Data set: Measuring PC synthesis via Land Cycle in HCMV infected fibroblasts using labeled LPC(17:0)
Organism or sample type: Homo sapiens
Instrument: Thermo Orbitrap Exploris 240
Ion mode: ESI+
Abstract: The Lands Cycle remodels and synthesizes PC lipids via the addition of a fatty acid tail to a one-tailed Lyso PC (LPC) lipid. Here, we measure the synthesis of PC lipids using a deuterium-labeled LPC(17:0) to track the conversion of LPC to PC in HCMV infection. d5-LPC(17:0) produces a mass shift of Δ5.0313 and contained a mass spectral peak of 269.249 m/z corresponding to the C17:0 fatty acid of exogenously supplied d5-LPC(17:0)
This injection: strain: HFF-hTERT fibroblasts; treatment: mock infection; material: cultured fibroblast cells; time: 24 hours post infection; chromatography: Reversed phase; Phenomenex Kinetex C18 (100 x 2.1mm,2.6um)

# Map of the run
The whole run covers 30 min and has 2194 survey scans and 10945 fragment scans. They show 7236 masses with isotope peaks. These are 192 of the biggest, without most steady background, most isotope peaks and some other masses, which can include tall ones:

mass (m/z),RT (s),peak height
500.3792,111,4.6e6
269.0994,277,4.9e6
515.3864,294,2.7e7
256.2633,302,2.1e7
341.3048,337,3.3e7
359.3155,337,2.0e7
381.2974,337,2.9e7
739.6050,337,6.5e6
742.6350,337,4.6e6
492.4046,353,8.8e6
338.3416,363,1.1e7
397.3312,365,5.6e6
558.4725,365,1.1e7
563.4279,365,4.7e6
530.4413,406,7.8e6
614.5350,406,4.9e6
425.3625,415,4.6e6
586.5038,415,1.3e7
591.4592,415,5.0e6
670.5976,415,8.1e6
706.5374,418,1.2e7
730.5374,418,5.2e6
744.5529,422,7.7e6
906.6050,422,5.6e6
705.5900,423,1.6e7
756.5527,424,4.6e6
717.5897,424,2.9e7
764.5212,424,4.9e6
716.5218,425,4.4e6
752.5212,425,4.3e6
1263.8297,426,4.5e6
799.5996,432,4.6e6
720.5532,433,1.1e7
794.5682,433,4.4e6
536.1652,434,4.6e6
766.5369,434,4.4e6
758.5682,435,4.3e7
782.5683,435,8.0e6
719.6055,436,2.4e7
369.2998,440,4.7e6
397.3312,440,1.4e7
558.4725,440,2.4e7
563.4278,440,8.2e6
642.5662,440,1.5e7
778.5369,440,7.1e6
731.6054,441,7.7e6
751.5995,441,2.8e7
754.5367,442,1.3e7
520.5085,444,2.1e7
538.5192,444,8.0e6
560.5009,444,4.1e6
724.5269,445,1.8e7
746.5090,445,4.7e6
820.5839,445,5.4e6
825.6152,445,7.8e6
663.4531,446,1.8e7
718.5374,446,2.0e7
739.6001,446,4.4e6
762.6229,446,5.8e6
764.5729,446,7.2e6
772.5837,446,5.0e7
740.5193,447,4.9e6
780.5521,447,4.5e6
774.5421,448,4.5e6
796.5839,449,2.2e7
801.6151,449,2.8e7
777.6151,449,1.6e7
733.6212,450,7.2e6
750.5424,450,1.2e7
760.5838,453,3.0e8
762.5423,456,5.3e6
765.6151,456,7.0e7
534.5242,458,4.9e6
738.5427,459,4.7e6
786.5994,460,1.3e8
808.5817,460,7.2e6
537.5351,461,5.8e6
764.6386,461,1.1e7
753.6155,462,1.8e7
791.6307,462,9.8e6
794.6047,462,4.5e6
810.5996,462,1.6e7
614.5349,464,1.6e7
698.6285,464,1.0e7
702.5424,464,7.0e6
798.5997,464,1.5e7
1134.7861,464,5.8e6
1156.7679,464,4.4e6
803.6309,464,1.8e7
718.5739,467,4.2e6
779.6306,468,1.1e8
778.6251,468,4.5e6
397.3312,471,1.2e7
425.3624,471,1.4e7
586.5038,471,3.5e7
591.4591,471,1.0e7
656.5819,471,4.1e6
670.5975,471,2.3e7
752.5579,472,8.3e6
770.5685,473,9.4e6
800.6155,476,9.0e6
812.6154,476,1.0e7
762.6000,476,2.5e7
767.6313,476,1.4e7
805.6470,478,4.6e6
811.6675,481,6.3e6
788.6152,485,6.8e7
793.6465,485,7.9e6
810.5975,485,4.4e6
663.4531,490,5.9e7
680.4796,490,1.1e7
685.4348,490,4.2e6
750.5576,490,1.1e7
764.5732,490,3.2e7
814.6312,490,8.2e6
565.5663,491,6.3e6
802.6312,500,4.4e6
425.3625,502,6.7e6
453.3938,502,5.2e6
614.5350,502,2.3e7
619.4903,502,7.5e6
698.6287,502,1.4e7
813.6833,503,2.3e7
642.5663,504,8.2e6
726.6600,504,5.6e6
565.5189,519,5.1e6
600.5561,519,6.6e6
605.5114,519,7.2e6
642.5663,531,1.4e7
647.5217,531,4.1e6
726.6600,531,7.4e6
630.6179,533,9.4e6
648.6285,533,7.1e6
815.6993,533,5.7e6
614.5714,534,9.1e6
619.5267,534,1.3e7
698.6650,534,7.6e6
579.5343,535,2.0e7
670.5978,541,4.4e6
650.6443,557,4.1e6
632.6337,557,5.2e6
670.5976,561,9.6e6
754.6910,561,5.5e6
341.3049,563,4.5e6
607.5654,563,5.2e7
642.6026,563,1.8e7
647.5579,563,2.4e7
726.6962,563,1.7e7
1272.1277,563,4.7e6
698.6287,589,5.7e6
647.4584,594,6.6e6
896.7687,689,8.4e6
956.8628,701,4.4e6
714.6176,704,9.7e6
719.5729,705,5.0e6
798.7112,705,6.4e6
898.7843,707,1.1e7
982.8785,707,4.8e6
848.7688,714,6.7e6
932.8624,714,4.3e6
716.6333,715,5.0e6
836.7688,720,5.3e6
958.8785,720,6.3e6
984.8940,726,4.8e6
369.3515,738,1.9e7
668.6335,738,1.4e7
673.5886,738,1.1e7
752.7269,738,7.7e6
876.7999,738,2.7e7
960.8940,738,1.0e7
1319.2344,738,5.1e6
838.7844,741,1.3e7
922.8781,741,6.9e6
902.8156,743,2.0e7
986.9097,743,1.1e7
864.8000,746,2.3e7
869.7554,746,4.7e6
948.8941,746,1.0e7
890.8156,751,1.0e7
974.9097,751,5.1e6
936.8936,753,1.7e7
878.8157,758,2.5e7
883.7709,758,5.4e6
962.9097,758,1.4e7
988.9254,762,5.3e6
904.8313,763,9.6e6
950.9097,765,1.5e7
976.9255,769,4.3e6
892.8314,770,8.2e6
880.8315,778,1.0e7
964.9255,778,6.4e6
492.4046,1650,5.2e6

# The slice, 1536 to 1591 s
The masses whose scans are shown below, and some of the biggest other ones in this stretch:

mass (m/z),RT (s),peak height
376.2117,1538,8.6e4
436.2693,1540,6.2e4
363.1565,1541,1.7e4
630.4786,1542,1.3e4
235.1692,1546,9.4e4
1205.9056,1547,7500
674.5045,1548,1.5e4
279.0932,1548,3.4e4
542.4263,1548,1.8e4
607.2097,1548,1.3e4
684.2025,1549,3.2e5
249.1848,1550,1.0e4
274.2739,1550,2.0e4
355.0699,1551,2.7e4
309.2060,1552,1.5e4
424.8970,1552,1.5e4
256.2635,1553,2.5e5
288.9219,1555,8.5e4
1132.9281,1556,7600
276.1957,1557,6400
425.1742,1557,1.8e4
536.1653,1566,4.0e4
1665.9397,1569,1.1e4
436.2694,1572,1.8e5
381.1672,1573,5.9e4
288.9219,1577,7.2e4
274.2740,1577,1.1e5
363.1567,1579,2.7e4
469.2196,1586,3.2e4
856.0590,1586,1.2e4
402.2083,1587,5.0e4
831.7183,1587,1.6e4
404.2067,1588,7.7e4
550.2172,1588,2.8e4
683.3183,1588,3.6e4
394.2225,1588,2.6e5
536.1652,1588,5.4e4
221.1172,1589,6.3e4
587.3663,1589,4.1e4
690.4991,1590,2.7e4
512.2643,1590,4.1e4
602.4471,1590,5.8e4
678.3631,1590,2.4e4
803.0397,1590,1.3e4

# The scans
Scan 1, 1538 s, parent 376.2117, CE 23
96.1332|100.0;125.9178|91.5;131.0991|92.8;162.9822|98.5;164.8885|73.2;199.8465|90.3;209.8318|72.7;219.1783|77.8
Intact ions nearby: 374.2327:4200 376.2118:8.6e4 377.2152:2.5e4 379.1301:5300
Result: Tentative composition C21H30NO5+. A better scan would help confirm this. Some main peaks are unassigned, so the spectrum may be mixed.

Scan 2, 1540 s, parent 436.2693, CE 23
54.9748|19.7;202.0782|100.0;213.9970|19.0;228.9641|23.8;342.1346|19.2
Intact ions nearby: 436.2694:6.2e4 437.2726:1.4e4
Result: Tentative composition C24H38NO6+. Confidence 0.60.
Assigned peaks: 202.0782 C16H10+•

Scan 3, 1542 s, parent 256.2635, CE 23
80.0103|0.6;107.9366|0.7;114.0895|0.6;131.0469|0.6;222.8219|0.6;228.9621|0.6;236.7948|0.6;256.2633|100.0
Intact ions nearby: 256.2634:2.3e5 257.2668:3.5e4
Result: Tentative composition C16H34NO+. A better scan would help confirm this.

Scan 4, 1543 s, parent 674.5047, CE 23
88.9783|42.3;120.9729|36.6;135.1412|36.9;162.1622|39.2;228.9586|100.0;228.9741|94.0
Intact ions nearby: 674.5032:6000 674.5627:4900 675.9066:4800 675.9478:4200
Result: Likely inorganic or metal-containing ion. Confidence 0.65.

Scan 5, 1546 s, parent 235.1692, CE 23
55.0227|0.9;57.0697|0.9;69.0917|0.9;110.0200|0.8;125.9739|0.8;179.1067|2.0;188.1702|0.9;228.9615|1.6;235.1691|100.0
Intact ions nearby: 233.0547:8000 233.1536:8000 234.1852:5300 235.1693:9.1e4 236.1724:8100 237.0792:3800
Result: Tentatively 3,5-Ditert-butyl-4-hydroxybenzaldehyde, CC(C)(C)c1cc(C=O)cc(C(C)(C)C)c1O (C15H22O2, [M+H]+).

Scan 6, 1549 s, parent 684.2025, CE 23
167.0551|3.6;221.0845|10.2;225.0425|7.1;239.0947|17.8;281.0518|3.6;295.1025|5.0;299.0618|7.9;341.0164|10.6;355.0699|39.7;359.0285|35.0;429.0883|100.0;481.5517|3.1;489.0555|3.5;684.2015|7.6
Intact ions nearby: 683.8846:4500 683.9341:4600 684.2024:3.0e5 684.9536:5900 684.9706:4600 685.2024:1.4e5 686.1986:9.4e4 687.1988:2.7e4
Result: Likely siloxane background ion. Confidence 0.95.

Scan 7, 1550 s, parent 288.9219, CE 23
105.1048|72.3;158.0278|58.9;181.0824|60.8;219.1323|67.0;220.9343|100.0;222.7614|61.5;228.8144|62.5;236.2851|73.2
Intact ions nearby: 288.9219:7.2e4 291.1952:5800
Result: Likely inorganic or metal-containing ion. A better scan would help confirm this. Confidence 0.78.

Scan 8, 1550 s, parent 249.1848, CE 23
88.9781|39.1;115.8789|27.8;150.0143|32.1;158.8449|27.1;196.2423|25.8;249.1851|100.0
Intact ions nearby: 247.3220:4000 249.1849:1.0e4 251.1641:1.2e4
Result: Tentative composition C16H25O2+. Some main peaks are unassigned, so the spectrum may be mixed.

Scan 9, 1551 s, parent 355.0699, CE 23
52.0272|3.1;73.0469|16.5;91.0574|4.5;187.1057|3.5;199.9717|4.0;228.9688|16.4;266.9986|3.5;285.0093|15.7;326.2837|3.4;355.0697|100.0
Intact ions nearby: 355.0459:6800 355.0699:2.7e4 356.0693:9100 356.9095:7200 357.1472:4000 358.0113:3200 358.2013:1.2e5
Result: Likely siloxane background ion. Confidence 0.95.

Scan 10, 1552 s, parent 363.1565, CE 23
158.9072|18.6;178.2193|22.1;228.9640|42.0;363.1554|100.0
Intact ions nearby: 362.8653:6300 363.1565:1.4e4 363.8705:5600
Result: Tentative composition C21H24NaO4+. This ion alone may not settle the call.

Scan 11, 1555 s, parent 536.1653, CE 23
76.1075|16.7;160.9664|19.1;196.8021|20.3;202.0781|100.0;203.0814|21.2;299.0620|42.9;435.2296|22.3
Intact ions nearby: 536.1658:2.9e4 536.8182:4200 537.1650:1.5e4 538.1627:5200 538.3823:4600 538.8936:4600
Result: Likely siloxane background ion. A better scan would help confirm this. Confidence 0.93.

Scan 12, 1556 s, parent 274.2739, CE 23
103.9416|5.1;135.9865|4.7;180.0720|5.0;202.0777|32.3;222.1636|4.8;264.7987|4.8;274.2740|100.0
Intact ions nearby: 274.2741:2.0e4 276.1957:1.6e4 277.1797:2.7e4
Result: Tentative composition C16H36NO2+.

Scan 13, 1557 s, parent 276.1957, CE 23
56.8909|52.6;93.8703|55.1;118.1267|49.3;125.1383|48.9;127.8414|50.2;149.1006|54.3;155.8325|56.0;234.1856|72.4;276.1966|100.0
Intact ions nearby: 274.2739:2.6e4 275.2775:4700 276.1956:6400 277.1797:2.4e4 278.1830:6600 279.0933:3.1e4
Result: Tentative composition C17H26NO2+. Some main peaks are unassigned, so the spectrum may be mixed.

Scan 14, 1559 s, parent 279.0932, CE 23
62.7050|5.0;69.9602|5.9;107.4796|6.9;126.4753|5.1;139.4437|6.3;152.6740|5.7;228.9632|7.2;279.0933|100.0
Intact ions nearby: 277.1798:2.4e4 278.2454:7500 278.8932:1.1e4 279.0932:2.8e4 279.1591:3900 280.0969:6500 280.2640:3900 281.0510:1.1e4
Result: Tentative composition C18H16OP+. A better scan would help confirm this.

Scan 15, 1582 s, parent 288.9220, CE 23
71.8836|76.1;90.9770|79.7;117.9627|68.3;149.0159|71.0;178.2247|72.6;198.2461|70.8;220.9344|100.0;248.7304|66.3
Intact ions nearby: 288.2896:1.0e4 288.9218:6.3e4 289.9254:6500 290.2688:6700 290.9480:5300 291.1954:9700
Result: Likely inorganic or metal-containing ion. Confidence 0.65.

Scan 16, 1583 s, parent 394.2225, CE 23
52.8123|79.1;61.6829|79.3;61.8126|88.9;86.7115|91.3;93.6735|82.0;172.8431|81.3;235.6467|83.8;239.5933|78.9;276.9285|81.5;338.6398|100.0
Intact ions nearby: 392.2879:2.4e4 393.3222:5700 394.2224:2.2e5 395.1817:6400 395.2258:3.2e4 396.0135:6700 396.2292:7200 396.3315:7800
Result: Tentative composition C21H32NO6+. This ion alone may not settle the call. Some main peaks are unassigned, so the spectrum may be mixed.

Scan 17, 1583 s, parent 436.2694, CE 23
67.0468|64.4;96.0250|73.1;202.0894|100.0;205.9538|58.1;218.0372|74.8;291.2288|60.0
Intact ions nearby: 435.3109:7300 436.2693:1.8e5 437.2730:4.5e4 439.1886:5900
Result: Tentative composition C24H38NO6+. A better scan would help confirm this. Some main peaks are unassigned, so the spectrum may be mixed.

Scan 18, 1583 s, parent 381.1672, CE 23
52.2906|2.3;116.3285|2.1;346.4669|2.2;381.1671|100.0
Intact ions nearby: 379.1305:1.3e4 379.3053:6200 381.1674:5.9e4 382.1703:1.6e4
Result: Tentative composition C21H26NaO5+. This ion alone may not settle the call.

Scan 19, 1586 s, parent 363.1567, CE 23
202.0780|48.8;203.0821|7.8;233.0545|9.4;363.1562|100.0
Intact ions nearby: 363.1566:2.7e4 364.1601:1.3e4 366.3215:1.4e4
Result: Tentative composition C21H24NaO4+. This ion alone may not settle the call.

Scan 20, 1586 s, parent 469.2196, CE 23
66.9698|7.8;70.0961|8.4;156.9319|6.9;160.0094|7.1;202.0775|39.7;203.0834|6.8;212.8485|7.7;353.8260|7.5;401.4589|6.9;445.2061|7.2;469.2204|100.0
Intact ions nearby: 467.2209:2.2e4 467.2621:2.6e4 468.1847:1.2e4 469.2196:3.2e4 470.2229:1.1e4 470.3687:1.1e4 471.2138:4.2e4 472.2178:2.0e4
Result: Tentative formulas, best first: C21H38ClO9+, score 0.11.

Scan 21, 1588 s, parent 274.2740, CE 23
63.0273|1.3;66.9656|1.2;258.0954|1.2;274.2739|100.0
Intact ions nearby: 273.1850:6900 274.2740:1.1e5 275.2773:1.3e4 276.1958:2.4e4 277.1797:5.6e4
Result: Tentative composition C16H36NO2+.

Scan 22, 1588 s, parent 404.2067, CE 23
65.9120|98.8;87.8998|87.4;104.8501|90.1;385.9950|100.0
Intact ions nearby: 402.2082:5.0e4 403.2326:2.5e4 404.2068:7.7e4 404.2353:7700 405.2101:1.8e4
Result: Tentative composition C22H30NO6+. Some main peaks are unassigned, so the spectrum may be mixed.

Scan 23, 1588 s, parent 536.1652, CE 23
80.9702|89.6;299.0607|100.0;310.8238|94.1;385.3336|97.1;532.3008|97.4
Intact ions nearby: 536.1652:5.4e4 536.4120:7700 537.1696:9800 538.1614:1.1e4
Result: Likely siloxane background ion. A better scan would help confirm this. Confidence 0.93.

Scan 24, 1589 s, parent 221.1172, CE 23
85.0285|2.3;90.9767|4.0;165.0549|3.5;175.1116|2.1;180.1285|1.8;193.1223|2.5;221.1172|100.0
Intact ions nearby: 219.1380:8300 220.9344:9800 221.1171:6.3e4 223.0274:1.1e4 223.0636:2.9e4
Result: Composition C13H17O3+; not identified further. A better scan would help confirm this. Confidence 0.95.
Assigned peaks: 221.1172 C13H17O3+ (precursor); 193.1223 C12H17O2+; 175.1116 C12H15O+; 165.0549 C9H9O3+; 85.0285 C4H5O2+

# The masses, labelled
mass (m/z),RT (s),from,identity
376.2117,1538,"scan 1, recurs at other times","tentatively C21H30NO5+ (the spectrum may be mixed) (perhaps background, or a peak's tail)"
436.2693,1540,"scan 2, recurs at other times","tentatively C24H38NO6+ (perhaps background, or a peak's tail)"
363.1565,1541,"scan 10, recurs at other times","tentatively C21H24NaO4+ (perhaps background, or a peak's tail)"
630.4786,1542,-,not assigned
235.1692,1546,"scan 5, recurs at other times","tentatively 3,5-Ditert-butyl-4-hydroxybenzaldehyde, C15H22O2 [M+H]+, usually a lab contaminant (perhaps background, or a peak's tail)"
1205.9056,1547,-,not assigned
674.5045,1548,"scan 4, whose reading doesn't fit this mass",not assigned
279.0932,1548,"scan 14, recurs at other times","tentatively C18H16OP+ (perhaps background, or a peak's tail)"
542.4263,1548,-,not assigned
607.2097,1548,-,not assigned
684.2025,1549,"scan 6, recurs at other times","probably a siloxane background ion (perhaps background, or a peak's tail)"
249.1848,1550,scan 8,tentatively C16H25O2+ (the spectrum may be mixed)
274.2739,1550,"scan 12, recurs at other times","tentatively C16H36NO2+ (perhaps background, or a peak's tail)"
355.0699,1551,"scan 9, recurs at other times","probably a siloxane background ion (perhaps background, or a peak's tail)"
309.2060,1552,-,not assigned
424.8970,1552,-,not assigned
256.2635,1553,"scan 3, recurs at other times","tentatively C16H34NO+ (perhaps background, or a peak's tail)"
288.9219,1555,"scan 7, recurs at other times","probably an inorganic or metal-containing ion (perhaps background, or a peak's tail)"
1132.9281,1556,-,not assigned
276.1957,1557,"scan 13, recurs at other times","tentatively C17H26NO2+ (the spectrum may be mixed) (perhaps background, or a peak's tail)"
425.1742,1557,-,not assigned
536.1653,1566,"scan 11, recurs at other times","probably a siloxane background ion (perhaps background, or a peak's tail)"
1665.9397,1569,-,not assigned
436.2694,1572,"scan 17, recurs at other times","tentatively C24H38NO6+ (the spectrum may be mixed) (perhaps background, or a peak's tail)"
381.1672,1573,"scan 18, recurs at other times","tentatively C21H26NaO5+ (perhaps background, or a peak's tail)"
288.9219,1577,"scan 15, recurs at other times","probably an inorganic or metal-containing ion (perhaps background, or a peak's tail)"
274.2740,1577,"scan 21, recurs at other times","tentatively C16H36NO2+ (perhaps background, or a peak's tail)"
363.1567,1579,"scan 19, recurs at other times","tentatively C21H24NaO4+ (perhaps background, or a peak's tail)"
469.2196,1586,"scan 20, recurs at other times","not assigned (perhaps background, or a peak's tail)"
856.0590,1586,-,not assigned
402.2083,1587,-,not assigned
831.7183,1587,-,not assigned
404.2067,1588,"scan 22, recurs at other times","tentatively C22H30NO6+ (the spectrum may be mixed) (perhaps background, or a peak's tail)"
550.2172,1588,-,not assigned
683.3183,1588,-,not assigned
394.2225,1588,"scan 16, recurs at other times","tentatively C21H32NO6+ (the spectrum may be mixed) (perhaps background, or a peak's tail)"
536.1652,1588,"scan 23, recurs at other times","probably a siloxane background ion (perhaps background, or a peak's tail)"
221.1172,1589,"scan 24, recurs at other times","probably C13H17O3+ (perhaps background, or a peak's tail)"
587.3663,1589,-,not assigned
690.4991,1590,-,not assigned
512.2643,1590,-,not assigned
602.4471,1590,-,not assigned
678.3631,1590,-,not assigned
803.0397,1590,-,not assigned